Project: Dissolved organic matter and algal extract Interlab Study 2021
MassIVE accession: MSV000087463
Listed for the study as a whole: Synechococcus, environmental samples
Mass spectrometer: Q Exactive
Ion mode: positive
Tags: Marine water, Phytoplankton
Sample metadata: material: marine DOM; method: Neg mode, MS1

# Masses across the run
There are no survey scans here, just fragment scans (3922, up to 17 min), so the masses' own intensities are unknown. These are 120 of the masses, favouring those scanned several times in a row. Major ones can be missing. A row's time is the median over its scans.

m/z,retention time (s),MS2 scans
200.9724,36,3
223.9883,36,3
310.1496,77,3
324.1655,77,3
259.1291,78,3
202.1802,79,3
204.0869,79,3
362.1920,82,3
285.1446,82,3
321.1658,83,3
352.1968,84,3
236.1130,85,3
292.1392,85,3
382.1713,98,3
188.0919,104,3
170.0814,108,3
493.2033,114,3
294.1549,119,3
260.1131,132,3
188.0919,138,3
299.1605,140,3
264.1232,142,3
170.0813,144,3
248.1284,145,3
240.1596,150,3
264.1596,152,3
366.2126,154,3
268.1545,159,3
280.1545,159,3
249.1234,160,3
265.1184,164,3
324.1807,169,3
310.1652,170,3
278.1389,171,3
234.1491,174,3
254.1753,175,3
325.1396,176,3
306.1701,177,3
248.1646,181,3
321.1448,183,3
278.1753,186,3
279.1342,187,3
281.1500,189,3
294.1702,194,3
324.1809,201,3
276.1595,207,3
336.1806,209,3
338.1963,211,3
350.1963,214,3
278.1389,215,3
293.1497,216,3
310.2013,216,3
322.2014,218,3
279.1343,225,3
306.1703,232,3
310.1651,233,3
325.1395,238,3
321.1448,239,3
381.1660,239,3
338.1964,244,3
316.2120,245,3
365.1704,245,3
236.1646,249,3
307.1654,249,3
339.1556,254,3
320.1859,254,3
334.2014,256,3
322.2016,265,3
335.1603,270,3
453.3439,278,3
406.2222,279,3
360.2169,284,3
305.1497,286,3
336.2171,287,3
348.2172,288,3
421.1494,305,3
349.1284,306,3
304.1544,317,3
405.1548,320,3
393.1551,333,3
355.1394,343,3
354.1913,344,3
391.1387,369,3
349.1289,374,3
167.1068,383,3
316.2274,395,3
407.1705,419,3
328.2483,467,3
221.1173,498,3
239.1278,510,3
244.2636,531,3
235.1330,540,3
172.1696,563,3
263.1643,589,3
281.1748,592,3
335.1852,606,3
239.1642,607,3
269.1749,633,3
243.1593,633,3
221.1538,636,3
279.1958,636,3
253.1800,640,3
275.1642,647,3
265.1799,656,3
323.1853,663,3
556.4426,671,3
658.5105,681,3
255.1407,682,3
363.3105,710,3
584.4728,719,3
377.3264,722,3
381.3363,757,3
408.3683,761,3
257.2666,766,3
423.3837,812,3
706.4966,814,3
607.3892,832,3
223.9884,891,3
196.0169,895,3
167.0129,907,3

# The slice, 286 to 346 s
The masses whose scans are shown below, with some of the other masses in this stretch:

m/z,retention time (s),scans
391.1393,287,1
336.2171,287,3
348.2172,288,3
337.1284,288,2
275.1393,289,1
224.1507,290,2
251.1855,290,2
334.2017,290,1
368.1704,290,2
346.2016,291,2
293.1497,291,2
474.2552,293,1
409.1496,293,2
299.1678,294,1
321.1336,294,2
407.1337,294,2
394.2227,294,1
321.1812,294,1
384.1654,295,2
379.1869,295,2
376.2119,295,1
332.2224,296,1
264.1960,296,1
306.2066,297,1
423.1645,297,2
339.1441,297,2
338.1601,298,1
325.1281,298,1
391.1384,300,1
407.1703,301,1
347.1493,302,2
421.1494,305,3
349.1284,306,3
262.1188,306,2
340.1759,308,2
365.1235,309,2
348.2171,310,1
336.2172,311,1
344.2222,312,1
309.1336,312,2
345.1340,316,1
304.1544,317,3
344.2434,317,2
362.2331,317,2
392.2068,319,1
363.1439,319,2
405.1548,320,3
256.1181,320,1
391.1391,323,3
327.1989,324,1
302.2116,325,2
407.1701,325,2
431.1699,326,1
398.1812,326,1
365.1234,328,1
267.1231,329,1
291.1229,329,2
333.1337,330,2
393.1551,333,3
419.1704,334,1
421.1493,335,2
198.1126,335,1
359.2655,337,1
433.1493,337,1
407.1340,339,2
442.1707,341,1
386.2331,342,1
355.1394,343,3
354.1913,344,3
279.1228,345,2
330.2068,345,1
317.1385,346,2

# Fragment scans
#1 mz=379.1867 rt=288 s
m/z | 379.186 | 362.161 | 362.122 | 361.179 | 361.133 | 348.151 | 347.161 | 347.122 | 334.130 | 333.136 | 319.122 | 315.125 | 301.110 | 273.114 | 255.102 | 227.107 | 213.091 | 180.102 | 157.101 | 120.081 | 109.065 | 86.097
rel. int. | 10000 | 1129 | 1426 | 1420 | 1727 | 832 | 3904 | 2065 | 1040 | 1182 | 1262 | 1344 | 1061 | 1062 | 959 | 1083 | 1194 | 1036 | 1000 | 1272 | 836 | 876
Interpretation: Tentative composition C19H27N2O6+. Another ion of the same compound would help confirm this. Confidence 0.84.
Assigned peaks: 86.097 C5H12N+; 109.065 C7H9O+; 120.081 C8H10N+; 157.101 C12H13+; 180.102 C10H14NO2+ (C9H13NO4 lost); 213.091 C14H13O2+ (C5H14N2O4 lost); 227.107 C15H15O2+ (C4H12N2O4 lost); 255.102 C16H15O3+; 273.114 C16H17O4+ (C3H10N2O2 lost); 334.130 C17H20NO6+ (C2H7N lost); 347.161 C18H23N2O5+ (CH4O lost); 362.161 C19H24NO6+ (NH3 lost); 379.186 C19H27N2O6+ precursor

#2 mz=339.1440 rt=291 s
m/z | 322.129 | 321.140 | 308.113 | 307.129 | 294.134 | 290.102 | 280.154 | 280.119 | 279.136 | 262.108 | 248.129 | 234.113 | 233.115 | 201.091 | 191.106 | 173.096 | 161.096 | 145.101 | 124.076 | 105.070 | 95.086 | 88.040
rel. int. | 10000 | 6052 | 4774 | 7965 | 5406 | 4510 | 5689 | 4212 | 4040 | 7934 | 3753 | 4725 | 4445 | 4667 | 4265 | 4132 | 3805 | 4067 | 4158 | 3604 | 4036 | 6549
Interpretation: Tentative composition C17H23O7+.

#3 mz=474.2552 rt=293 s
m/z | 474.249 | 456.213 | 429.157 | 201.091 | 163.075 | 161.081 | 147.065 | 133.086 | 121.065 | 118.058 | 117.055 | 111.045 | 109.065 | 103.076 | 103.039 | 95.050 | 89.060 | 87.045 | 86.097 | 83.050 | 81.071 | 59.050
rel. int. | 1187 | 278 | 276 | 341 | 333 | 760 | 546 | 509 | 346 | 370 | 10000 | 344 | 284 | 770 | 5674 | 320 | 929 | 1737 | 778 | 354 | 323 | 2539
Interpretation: Tentatively COC(=O)COCCOCCOCCOCCOCCOCCOCCOCC(=O)O (C19H36O12, [M+NH4]+). Confidence 0.69. Likely class: Carboxylic acids and derivatives.
Possible structures for C19H36O12 [M+NH4]+ (probability): COC(=O)COCCOCCOCCOCCOCCOCCOCCOCC(=O)O: 0.69; something else: 0.31
Assigned peaks: 59.050 C3H7O+; 87.045 C4H7O2+; 89.060 C4H9O2+; 103.039 C4H7O3+; 103.076 C5H11O2+; 117.055 C5H9O3+; 147.065 C6H11O4+; 161.081 C7H13O4+

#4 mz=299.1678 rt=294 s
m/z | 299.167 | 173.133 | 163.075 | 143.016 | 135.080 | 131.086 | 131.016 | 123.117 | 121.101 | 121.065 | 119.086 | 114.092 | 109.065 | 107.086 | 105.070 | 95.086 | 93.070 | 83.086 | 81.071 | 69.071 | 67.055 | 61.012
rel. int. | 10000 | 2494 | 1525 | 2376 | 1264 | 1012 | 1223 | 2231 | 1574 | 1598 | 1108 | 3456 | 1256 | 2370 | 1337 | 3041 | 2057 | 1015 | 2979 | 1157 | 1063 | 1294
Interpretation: By mass alone: 123.117 C9H15+, 121.065 C8H9O+, 119.086 C9H11+, 114.092 C6H12NO+, 109.065 C7H9O+, 107.086 C8H11+, 105.070 C8H9+, 95.086 C7H11+, 93.070 C7H9+, 83.086 C6H11+, 81.071 C6H9+.

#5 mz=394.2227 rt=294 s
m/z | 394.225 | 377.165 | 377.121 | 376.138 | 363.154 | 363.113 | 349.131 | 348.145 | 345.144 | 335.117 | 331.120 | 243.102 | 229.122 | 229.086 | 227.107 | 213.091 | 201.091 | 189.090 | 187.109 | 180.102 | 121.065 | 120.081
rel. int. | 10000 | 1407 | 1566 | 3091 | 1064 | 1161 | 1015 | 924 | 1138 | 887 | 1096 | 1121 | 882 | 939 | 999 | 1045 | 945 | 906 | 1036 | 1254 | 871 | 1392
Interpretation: Ion formula C21H32NO6+; adduct and structure open.

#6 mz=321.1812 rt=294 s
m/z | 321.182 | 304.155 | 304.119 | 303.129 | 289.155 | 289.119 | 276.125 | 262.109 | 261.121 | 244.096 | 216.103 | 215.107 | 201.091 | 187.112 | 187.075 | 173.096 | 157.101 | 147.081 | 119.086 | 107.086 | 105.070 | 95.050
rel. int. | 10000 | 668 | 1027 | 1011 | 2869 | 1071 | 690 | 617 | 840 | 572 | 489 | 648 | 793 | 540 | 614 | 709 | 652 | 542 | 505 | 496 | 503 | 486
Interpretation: Tentative composition C17H25N2O4+. This scan alone may not settle the call. Confidence 0.72.
Assigned peaks: 95.050 C6H7O+; 105.070 C8H9+; 107.086 C8H11+; 119.086 C9H11+; 147.081 C10H11O+ (C7H14N2O3 lost); 157.101 C12H13+ (C5H12N2O4 lost); 173.096 C12H13O+ (C5H12N2O3 lost); 187.112 C13H15O+ (C4H10N2O3 lost); 215.107 C14H15O2+ (C3H10N2O2 lost); 216.103 C13H14NO2+ (C4H11NO2 lost); 262.109 C14H16NO4+ (C3H9N lost); 276.125 C15H18NO4+ (C2H7N lost); 289.155 C16H21N2O3+ (CH4O lost); 304.155 C17H22NO4+ (NH3 lost); 321.182 C17H25N2O4+ precursor

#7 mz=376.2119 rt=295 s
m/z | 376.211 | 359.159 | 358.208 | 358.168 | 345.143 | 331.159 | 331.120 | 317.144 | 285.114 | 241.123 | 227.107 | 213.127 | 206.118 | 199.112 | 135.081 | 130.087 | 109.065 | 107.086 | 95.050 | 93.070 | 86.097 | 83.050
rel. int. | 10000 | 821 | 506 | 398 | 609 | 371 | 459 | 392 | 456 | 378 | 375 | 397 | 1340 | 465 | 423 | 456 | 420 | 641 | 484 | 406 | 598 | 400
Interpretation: Tentative composition C21H30NO5+. Confidence 0.84.
Assigned peaks: 83.050 C5H7O+; 86.097 C5H12N+; 93.070 C7H9+; 95.050 C6H7O+; 107.086 C8H11+; 109.065 C7H9O+; 130.087 C6H12NO2+; 135.081 C9H11O+; 199.112 C14H15O+ (C7H15NO4 lost); 206.118 C12H16NO2+ (C9H14O3 lost); 213.127 C15H17O+ (C6H13NO4 lost); 227.107 C15H15O2+ (C6H15NO3 lost); 241.123 C16H17O2+ (C5H13NO3 lost); 376.211 C21H30NO5+ precursor

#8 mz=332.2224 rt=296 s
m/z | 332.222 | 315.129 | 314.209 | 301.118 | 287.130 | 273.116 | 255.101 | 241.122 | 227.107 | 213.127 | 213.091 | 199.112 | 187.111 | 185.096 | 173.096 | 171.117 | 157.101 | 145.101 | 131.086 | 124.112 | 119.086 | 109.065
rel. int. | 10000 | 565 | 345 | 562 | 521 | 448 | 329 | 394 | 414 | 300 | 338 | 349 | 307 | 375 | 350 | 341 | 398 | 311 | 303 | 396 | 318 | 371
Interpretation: Tentative composition C20H30NO3+. Confidence 0.84.
Assigned peaks: 109.065 C7H9O+; 119.086 C9H11+; 131.086 C10H11+; 145.101 C11H13+ (C9H17NO3 lost); 157.101 C12H13+ (C8H17NO3 lost); 171.117 C13H15+ (C7H15NO3 lost); 173.096 C12H13O+ (C8H17NO2 lost); 185.096 C13H13O+ (C7H17NO2 lost); 199.112 C14H15O+ (C6H15NO2 lost); 213.127 C15H17O+ (C5H13NO2 lost); 332.222 C20H30NO3+ precursor

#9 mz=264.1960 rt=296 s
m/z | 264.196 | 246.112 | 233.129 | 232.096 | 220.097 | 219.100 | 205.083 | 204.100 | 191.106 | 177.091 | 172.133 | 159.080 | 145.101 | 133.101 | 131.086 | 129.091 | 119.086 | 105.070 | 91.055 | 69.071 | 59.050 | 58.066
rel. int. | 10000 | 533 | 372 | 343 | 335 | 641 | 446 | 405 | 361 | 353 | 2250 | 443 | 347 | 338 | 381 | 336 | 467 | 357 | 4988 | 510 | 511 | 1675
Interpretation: C16H26NO2+; most likely C16H26NO2 as [M]+. No structure assigned. Confidence 0.87. Likely class: Benzene and substituted derivatives.
Assigned peaks: 58.066 C3H8N+; 59.050 C3H7O+; 69.071 C5H9+ (C11H17NO2 lost); 91.055 C7H7+ (C9H19NO2 lost); 105.070 C8H9+ (C8H17NO2 lost); 119.086 C9H11+ (C7H15NO2 lost); 129.091 C7H13O2+ (C9H13N lost); 131.086 C10H11+ (C6H15NO2 lost); 145.101 C11H13+ (C5H13NO2 lost); 172.133 C9H18NO2+ (C7H8 lost); 177.091 C11H13O2+ (C5H13N lost); 264.196 C16H26NO2+ precursor

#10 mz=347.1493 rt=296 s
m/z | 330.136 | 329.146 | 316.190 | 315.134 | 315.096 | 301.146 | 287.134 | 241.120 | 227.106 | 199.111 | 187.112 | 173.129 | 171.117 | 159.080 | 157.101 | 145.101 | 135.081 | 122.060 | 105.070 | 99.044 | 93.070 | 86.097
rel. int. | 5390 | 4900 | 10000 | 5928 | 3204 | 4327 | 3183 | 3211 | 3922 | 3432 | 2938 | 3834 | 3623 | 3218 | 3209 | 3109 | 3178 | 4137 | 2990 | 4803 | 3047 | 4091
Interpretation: Precursor loses CH2O2 to 301.146, C6H8O6 to 171.117. By mass alone: 173.129 C8H17N2O2+, 171.117 C13H15+, 145.101 C11H13+, 135.081 C9H11O+, 122.060 C7H8NO+, 105.070 C8H9+, 99.044 C5H7O2+, 93.070 C7H9+, 86.097 C5H12N+.

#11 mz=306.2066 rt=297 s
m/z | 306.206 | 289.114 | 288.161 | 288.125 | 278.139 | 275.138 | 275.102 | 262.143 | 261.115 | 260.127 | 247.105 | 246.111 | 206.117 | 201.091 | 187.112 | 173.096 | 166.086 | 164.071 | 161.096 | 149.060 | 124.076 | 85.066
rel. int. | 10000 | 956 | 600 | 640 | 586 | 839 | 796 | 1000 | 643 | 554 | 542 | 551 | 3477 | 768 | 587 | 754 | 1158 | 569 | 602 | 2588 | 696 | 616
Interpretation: C18H28NO3+; most likely C18H27NO3 as [M+H]+. No structure assigned. Confidence 0.70.
Assigned peaks: 85.066 C5H9O+; 124.076 C7H10NO+ (C11H18O2 lost); 149.060 C9H9O2+ (C9H19NO lost); 161.096 C11H13O+ (C7H15NO2 lost); 164.071 C9H10NO2+ (C9H18O lost); 166.086 C9H12NO2+ (C9H16O lost); 173.096 C12H13O+ (C6H15NO2 lost); 187.112 C13H15O+ (C5H13NO2 lost); 206.117 C12H16NO2+ (C6H12O lost); 306.206 C18H28NO3+ precursor

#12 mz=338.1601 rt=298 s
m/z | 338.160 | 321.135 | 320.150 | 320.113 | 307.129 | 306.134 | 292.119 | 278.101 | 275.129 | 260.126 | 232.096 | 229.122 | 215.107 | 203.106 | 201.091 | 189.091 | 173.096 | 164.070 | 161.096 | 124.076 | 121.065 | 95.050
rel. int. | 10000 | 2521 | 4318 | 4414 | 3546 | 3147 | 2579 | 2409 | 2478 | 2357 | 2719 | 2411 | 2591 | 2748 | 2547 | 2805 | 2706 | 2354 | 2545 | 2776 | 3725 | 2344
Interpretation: Ion formula C17H24NO6+; adduct and structure open. Confidence 0.99.
Assigned peaks: 95.050 C6H7O+; 121.065 C8H9O+; 161.096 C11H13O+ (C6H11NO5 lost); 173.096 C12H13O+ (C5H11NO5 lost); 189.091 C12H13O2+ (C5H11NO4 lost); 201.091 C13H13O2+ (C4H11NO4 lost); 203.106 C13H15O2+ (C4H9NO4 lost); 215.107 C14H15O2+ (C3H9NO4 lost); 275.129 C16H19O4+ (CH5NO2 lost); 292.119 C15H18NO5+ (C2H6O lost); 306.134 C16H20NO5+ (CH4O lost); 320.150 C17H22NO5+ (H2O lost); 321.135 C17H21O6+ (NH3 lost); 338.160 C17H24NO6+ precursor

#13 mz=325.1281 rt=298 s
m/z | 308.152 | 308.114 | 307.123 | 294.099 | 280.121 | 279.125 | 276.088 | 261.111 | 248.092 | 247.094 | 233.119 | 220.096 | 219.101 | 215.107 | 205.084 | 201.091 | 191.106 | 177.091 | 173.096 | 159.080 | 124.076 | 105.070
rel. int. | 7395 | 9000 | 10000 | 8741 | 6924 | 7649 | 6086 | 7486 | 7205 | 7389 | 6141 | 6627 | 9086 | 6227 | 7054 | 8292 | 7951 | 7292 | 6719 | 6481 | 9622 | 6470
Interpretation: Ion formula C16H21O7+; adduct and structure open. This scan alone may not settle the call.

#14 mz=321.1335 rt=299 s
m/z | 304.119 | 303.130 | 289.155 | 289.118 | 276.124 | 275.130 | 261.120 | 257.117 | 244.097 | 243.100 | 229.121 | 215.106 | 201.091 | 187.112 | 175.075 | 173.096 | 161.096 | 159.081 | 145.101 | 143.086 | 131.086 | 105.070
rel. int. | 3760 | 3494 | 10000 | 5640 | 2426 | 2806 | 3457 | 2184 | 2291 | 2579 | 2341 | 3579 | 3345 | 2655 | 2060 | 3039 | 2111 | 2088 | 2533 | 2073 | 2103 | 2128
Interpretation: C17H21O6+; most likely C17H20O6 as [M+H]+. No structure assigned.

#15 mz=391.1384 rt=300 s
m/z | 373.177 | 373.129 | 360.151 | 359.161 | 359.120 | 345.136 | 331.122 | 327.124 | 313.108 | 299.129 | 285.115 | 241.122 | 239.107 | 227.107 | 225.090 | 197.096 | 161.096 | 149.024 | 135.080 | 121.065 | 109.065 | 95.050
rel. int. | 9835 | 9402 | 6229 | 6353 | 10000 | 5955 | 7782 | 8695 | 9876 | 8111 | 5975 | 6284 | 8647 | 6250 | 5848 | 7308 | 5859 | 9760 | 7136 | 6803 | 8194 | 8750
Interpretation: Tentative composition C20H23O8+. Confidence 0.81.
Assigned peaks: 95.050 C6H7O+; 109.065 C7H9O+; 121.065 C8H9O+; 135.080 C9H11O+; 149.024 C8H5O3+; 161.096 C11H13O+; 197.096 C14H13O+ (C6H10O7 lost); 227.107 C15H15O2+ (C5H8O6 lost); 239.107 C16H15O2+ (C4H8O6 lost); 299.129 C18H19O4+ (C2H4O4 lost); 313.108 C18H17O5+ (C2H6O3 lost); 327.124 C19H19O5+ (CH2O2 + H2O lost); 373.129 C20H21O7+ (H2O lost)

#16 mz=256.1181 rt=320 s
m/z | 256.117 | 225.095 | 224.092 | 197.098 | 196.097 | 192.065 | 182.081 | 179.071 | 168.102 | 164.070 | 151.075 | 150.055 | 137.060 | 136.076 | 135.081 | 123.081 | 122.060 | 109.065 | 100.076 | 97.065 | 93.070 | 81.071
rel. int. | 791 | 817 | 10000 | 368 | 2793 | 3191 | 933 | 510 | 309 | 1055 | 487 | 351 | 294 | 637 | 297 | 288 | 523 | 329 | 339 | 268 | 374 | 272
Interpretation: C12H18NO5+; most likely C12H17NO5 as [M+H]+. No structure assigned. Confidence 0.91.
Possible structures for C12H17NO5 [M+H]+ (probability): COC(=O)CCC1(C)C=C(CC(=O)OC)NC1=O: 0.08; COC(=O)C=C1CNC(=O)C1(C)CCC(=O)OC: 0.06; COC(=O)CCC1C(=O)NC2(C)OC(=O)CC12C: 0.04; something else: 0.82
Assigned peaks: 122.060 C7H8NO+ (C5H10O4 lost); 136.076 C8H10NO+ (C4H8O4 lost); 151.075 C9H11O2+ (C3H7NO3 lost); 164.070 C9H10NO2+ (C3H8O3 lost); 179.071 C10H11O3+ (C2H7NO2 lost); 182.081 C9H12NO3+ (C3H6O2 lost); 192.065 C10H10NO3+; 196.097 C10H14NO3+ (C2H4O2 lost); 224.092 C11H14NO4+ (CH4O lost); 256.117 C12H18NO5+ precursor

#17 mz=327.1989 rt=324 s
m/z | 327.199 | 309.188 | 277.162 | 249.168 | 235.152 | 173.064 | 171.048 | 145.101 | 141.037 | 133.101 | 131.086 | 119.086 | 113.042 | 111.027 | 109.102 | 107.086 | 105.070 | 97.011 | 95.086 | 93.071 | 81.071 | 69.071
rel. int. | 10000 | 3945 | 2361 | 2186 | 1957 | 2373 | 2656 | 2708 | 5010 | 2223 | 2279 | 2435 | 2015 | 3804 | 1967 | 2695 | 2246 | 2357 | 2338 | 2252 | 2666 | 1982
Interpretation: Ion formula C18H31O3S+; adduct and structure open. Confidence 0.95.
Assigned peaks: 69.071 C5H9+; 81.071 C6H9+; 93.071 C7H9+; 95.086 C7H11+; 97.011 C5H5S+; 105.070 C8H9+; 107.086 C8H11+; 109.102 C8H13+; 111.027 C6H7S+; 113.042 C6H9S+; 119.086 C9H11+; 131.086 C10H11+; 141.037 C7H9OS+ (C11H22O2 lost); 145.101 C11H13+; 171.048 C8H11O2S+ (C10H20O lost); 173.064 C8H13O2S+ (C10H18O lost); 235.152 C15H23S+ (C3H8O3 lost); 249.168 C16H25S+ (C2H6O3 lost); 309.188 C18H29O2S+ (H2O lost); 327.199 C18H31O3S+ precursor

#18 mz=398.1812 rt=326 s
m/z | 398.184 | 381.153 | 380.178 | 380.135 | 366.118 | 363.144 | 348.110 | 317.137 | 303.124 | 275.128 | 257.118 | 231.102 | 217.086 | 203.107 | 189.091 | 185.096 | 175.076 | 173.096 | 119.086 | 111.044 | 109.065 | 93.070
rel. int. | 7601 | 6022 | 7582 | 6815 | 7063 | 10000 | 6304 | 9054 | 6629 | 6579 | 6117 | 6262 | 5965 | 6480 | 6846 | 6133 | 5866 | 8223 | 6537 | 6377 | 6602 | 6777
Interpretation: Ion formula C19H28NO8+; adduct and structure open. Confidence 1.00.
Assigned peaks: 93.070 C7H9+; 109.065 C7H9O+; 111.044 C6H7O2+; 119.086 C9H11+; 173.096 C12H13O+; 175.076 C11H11O2+; 185.096 C13H13O+; 189.091 C12H13O2+; 203.107 C13H15O2+ (C6H13NO6 lost); 217.086 C13H13O3+ (C6H15NO5 lost); 231.102 C14H15O3+ (C5H13NO5 lost); 257.118 C16H17O3+; 275.128 C16H19O4+ (C3H9NO4 lost); 303.124 C17H19O5+; 363.144 C19H23O7+ (H2O + NH3 lost); 398.184 C19H28NO8+ precursor

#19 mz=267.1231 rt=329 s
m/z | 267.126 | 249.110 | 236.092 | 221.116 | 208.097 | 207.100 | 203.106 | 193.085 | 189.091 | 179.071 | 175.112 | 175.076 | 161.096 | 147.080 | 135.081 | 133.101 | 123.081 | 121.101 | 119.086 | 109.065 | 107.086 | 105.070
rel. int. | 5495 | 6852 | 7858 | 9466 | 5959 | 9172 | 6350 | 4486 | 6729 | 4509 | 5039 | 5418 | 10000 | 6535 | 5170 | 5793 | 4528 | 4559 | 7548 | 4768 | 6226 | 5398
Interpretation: C14H19O5+; most likely C14H18O5 as [M+H]+. No structure assigned. Confidence 0.91.
Assigned peaks: 105.070 C8H9+ (C6H10O5 lost); 107.086 C8H11+ (C6H8O5 lost); 109.065 C7H9O+ (C7H10O4 lost); 119.086 C9H11+ (C5H8O5 lost); 135.081 C9H11O+ (C5H8O4 lost); 147.080 C10H11O+ (C4H8O4 lost); 161.096 C11H13O+ (C3H6O4 lost); 175.076 C11H11O2+ (C3H8O3 lost); 175.112 C12H15O+ (C2H4O4 lost); 179.071 C10H11O3+ (C4H8O2 lost); 189.091 C12H13O2+ (C2H6O3 lost); 203.106 C13H15O2+ (CH2O2 + H2O lost); 267.126 C14H19O5+ precursor

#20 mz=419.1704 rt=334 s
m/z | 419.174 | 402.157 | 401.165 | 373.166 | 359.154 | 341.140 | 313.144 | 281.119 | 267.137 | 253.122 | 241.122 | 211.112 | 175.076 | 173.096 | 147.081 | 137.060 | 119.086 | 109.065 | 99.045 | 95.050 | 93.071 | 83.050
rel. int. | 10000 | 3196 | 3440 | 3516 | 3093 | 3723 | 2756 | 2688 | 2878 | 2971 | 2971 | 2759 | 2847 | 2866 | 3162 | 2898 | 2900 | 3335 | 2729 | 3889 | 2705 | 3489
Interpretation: Ion formula C22H27O8+; adduct and structure open. Confidence 1.00.
Assigned peaks: 83.050 C5H7O+; 93.071 C7H9+; 95.050 C6H7O+; 99.045 C5H7O2+; 109.065 C7H9O+; 119.086 C9H11+; 137.060 C8H9O2+; 147.081 C10H11O+; 173.096 C12H13O+; 175.076 C11H11O2+; 211.112 C15H15O+; 281.119 C18H17O3+ (C4H10O5 lost); 313.144 C19H21O4+ (C3H6O4 lost); 341.140 C20H21O5+ (C2H6O3 lost); 373.166 C21H25O6+ (CH2O2 lost); 419.174 C22H27O8+ precursor

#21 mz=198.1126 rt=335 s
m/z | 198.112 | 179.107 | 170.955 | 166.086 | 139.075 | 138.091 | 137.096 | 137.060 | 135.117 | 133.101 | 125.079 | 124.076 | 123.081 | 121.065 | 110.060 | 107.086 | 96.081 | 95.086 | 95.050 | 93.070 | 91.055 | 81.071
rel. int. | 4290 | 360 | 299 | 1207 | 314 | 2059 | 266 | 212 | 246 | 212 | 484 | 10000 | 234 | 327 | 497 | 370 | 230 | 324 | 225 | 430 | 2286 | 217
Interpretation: Ion formula C10H16NO3+; adduct and structure open. Confidence 1.00.
Assigned peaks: 91.055 C7H7+ (C3H9NO3 lost); 93.070 C7H9+ (C3H7NO3 lost); 110.060 C6H8NO+ (C4H8O2 lost); 124.076 C7H10NO+ (C3H6O2 lost); 138.091 C8H12NO+ (C2H4O2 lost); 166.086 C9H12NO2+ (CH4O lost); 198.112 C10H16NO3+ precursor

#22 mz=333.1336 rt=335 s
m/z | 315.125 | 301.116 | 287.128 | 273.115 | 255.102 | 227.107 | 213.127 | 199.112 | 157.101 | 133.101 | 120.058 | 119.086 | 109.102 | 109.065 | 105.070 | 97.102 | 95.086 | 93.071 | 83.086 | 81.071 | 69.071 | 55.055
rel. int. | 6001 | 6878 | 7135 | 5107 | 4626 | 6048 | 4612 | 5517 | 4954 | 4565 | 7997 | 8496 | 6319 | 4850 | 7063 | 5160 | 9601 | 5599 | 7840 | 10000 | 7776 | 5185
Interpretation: Ion formula C18H21O6+; adduct and structure open. Confidence 1.00.
Assigned peaks: 55.055 C4H7+; 69.071 C5H9+; 81.071 C6H9+; 83.086 C6H11+; 93.071 C7H9+; 95.086 C7H11+; 97.102 C7H13+; 105.070 C8H9+; 109.065 C7H9O+; 109.102 C8H13+; 119.086 C9H11+; 120.058 C8H8O+•; 157.101 C12H13+ (C6H8O6 lost); 199.112 C14H15O+ (C4H6O5 lost); 227.107 C15H15O2+ (C3H6O4 lost); 255.102 C16H15O3+ (C2H6O3 lost); 287.128 C17H19O4+ (CH2O2 lost)

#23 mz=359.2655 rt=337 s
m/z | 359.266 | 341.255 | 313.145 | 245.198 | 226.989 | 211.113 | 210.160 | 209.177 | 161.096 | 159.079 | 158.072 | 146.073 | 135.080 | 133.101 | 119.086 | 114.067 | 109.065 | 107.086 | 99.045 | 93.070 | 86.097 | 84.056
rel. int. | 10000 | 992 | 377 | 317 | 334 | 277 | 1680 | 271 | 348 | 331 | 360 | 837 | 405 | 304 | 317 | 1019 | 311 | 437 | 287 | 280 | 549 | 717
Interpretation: Tentative composition C17H35N4O4+. Confidence 0.64.
Assigned peaks: 84.056 C3H6N3+; 86.097 C5H12N+; 93.070 C7H9+; 99.045 C5H7O2+; 107.086 C8H11+; 109.065 C7H9O+; 114.067 C4H8N3O+; 119.086 C9H11+; 135.080 C9H11O+; 158.072 C9H8N3+; 159.079 C9H9N3+•; 161.096 C11H13O+; 209.177 C11H21N4+ (C6H14O4 lost); 210.160 C11H20N3O+ (C6H15NO3 lost); 245.198 C11H25N4O2+ (C6H10O2 lost); 341.255 C17H33N4O3+ (H2O lost); 359.266 C17H35N4O4+ precursor

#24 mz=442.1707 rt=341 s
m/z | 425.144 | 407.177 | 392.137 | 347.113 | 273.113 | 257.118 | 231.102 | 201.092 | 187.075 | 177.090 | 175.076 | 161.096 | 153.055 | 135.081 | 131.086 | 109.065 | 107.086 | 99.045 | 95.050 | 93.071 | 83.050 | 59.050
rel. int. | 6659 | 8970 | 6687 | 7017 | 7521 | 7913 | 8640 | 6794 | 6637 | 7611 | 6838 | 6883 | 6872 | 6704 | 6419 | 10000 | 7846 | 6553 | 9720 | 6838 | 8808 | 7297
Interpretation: C20H28NO10+; most likely C20H24O10 as [M+NH4]+. No structure assigned. Confidence 0.99.
Assigned peaks: 59.050 C3H7O+; 83.050 C5H7O+; 93.071 C7H9+; 95.050 C6H7O+; 99.045 C5H7O2+; 107.086 C8H11+; 109.065 C7H9O+; 131.086 C10H11+; 135.081 C9H11O+; 153.055 C8H9O3+; 161.096 C11H13O+; 175.076 C11H11O2+; 187.075 C12H11O2+; 201.092 C13H13O2+; 231.102 C14H15O3+; 257.118 C16H17O3+ (C4H11NO7 lost); 273.113 C16H17O4+ (C4H11NO6 lost); 347.113 C18H19O7+

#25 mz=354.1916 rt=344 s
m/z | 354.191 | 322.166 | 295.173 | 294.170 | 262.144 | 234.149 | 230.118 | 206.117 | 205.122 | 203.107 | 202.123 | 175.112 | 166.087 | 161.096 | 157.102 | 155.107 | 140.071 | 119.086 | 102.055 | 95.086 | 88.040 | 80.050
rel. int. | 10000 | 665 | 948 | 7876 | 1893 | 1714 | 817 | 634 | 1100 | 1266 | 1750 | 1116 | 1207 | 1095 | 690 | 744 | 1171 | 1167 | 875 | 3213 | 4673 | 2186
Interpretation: C18H28NO6+; most likely C18H27NO6 as [M+H]+. No structure assigned. Confidence 0.97.
Possible structures for C18H27NO6 [M+H]+ (probability): COC(=O)CC1C(C(C)=CC=CC(C)C(=O)OC)CNC1C(=O)OC (in silico): 0.14; something else: 0.86
Assigned peaks: 80.050 C5H6N+; 88.040 C3H6NO2+; 95.086 C7H11+; 102.055 C4H8NO2+; 119.086 C9H11+; 140.071 C7H10NO2+; 155.107 C9H15O2+ (C9H13NO4 lost); 157.102 C12H13+ (C6H15NO6 lost); 161.096 C11H13O+ (C7H15NO5 lost); 166.087 C9H12NO2+ (C9H16O4 lost); 175.112 C12H15O+ (C6H13NO5 lost); 202.123 C13H16NO+ (C5H12O5 lost); 203.107 C13H15O2+ (C5H13NO4 lost); 205.122 C13H17O2+ (C5H11NO4 lost); 206.117 C12H16NO2+ (C6H12O4 lost); 234.149 C14H20NO2+ (C4H8O4 lost); 262.144 C15H20NO3+ (C3H8O3 lost); 294.170 C16H24NO4+ (C2H4O2 lost); 322.166 C17H24NO5+ (CH4O lost); 354.191 C18H28NO6+ precursor

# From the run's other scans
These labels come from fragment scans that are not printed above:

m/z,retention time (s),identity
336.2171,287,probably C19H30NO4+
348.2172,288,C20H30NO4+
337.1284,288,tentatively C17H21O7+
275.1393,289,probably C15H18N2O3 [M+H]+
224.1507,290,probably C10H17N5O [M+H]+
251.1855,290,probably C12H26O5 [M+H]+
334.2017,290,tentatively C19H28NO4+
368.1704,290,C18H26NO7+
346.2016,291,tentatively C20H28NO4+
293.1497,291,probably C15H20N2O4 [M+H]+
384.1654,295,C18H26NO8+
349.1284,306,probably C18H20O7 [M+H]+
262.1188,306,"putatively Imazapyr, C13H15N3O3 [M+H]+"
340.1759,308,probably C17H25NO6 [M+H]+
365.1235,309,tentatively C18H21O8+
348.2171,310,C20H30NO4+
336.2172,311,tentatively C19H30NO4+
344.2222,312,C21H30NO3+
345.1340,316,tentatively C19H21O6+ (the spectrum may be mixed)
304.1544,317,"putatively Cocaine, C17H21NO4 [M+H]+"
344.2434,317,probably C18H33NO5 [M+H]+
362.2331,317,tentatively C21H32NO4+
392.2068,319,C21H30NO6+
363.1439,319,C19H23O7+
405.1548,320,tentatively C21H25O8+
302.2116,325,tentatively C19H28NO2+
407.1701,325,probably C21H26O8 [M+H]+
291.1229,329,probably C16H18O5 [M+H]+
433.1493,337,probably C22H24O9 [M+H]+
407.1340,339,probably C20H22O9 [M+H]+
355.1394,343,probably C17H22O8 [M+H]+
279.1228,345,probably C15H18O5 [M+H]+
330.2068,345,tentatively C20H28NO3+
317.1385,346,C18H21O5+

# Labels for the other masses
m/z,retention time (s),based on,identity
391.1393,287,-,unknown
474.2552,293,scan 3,"tentatively COC(=O)COCCOCCOCCOCCOCCOCCOCCOCC(=O)O, C19H36O12 [M+NH4]+, usually a lab contaminant"
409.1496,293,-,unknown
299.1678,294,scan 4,unknown
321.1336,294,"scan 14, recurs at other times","probably C17H20O6 [M+H]+ (perhaps background, or a peak's tail)"
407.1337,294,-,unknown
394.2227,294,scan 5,probably C21H32NO6+
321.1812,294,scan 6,tentatively C17H25N2O4+
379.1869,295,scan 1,tentatively C19H27N2O6+
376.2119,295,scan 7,tentatively C21H30NO5+
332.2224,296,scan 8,tentatively C20H30NO3+
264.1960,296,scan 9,probably C16H26NO2 [M]+
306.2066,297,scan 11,probably C18H27NO3 [M+H]+
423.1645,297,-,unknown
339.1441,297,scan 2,tentatively C17H23O7+
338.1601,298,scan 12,C17H24NO6+
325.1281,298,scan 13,probably C16H21O7+
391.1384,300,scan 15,tentatively C20H23O8+
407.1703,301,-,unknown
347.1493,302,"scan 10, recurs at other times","unknown (perhaps background, or a peak's tail)"
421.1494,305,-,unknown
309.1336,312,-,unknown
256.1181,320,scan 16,probably C12H17NO5 [M+H]+
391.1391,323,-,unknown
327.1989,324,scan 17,C18H31O3S+
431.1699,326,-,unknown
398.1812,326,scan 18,C19H28NO8+
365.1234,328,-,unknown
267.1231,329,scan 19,probably C14H18O5 [M+H]+
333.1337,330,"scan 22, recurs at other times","C18H21O6+ (perhaps background, or a peak's tail)"
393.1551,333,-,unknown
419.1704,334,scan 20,C22H27O8+
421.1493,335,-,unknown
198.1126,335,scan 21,C10H16NO3+
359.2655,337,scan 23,tentatively C17H35N4O4+
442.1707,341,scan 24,probably C20H24O10 [M+NH4]+
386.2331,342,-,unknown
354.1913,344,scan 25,probably C18H27NO6 [M+H]+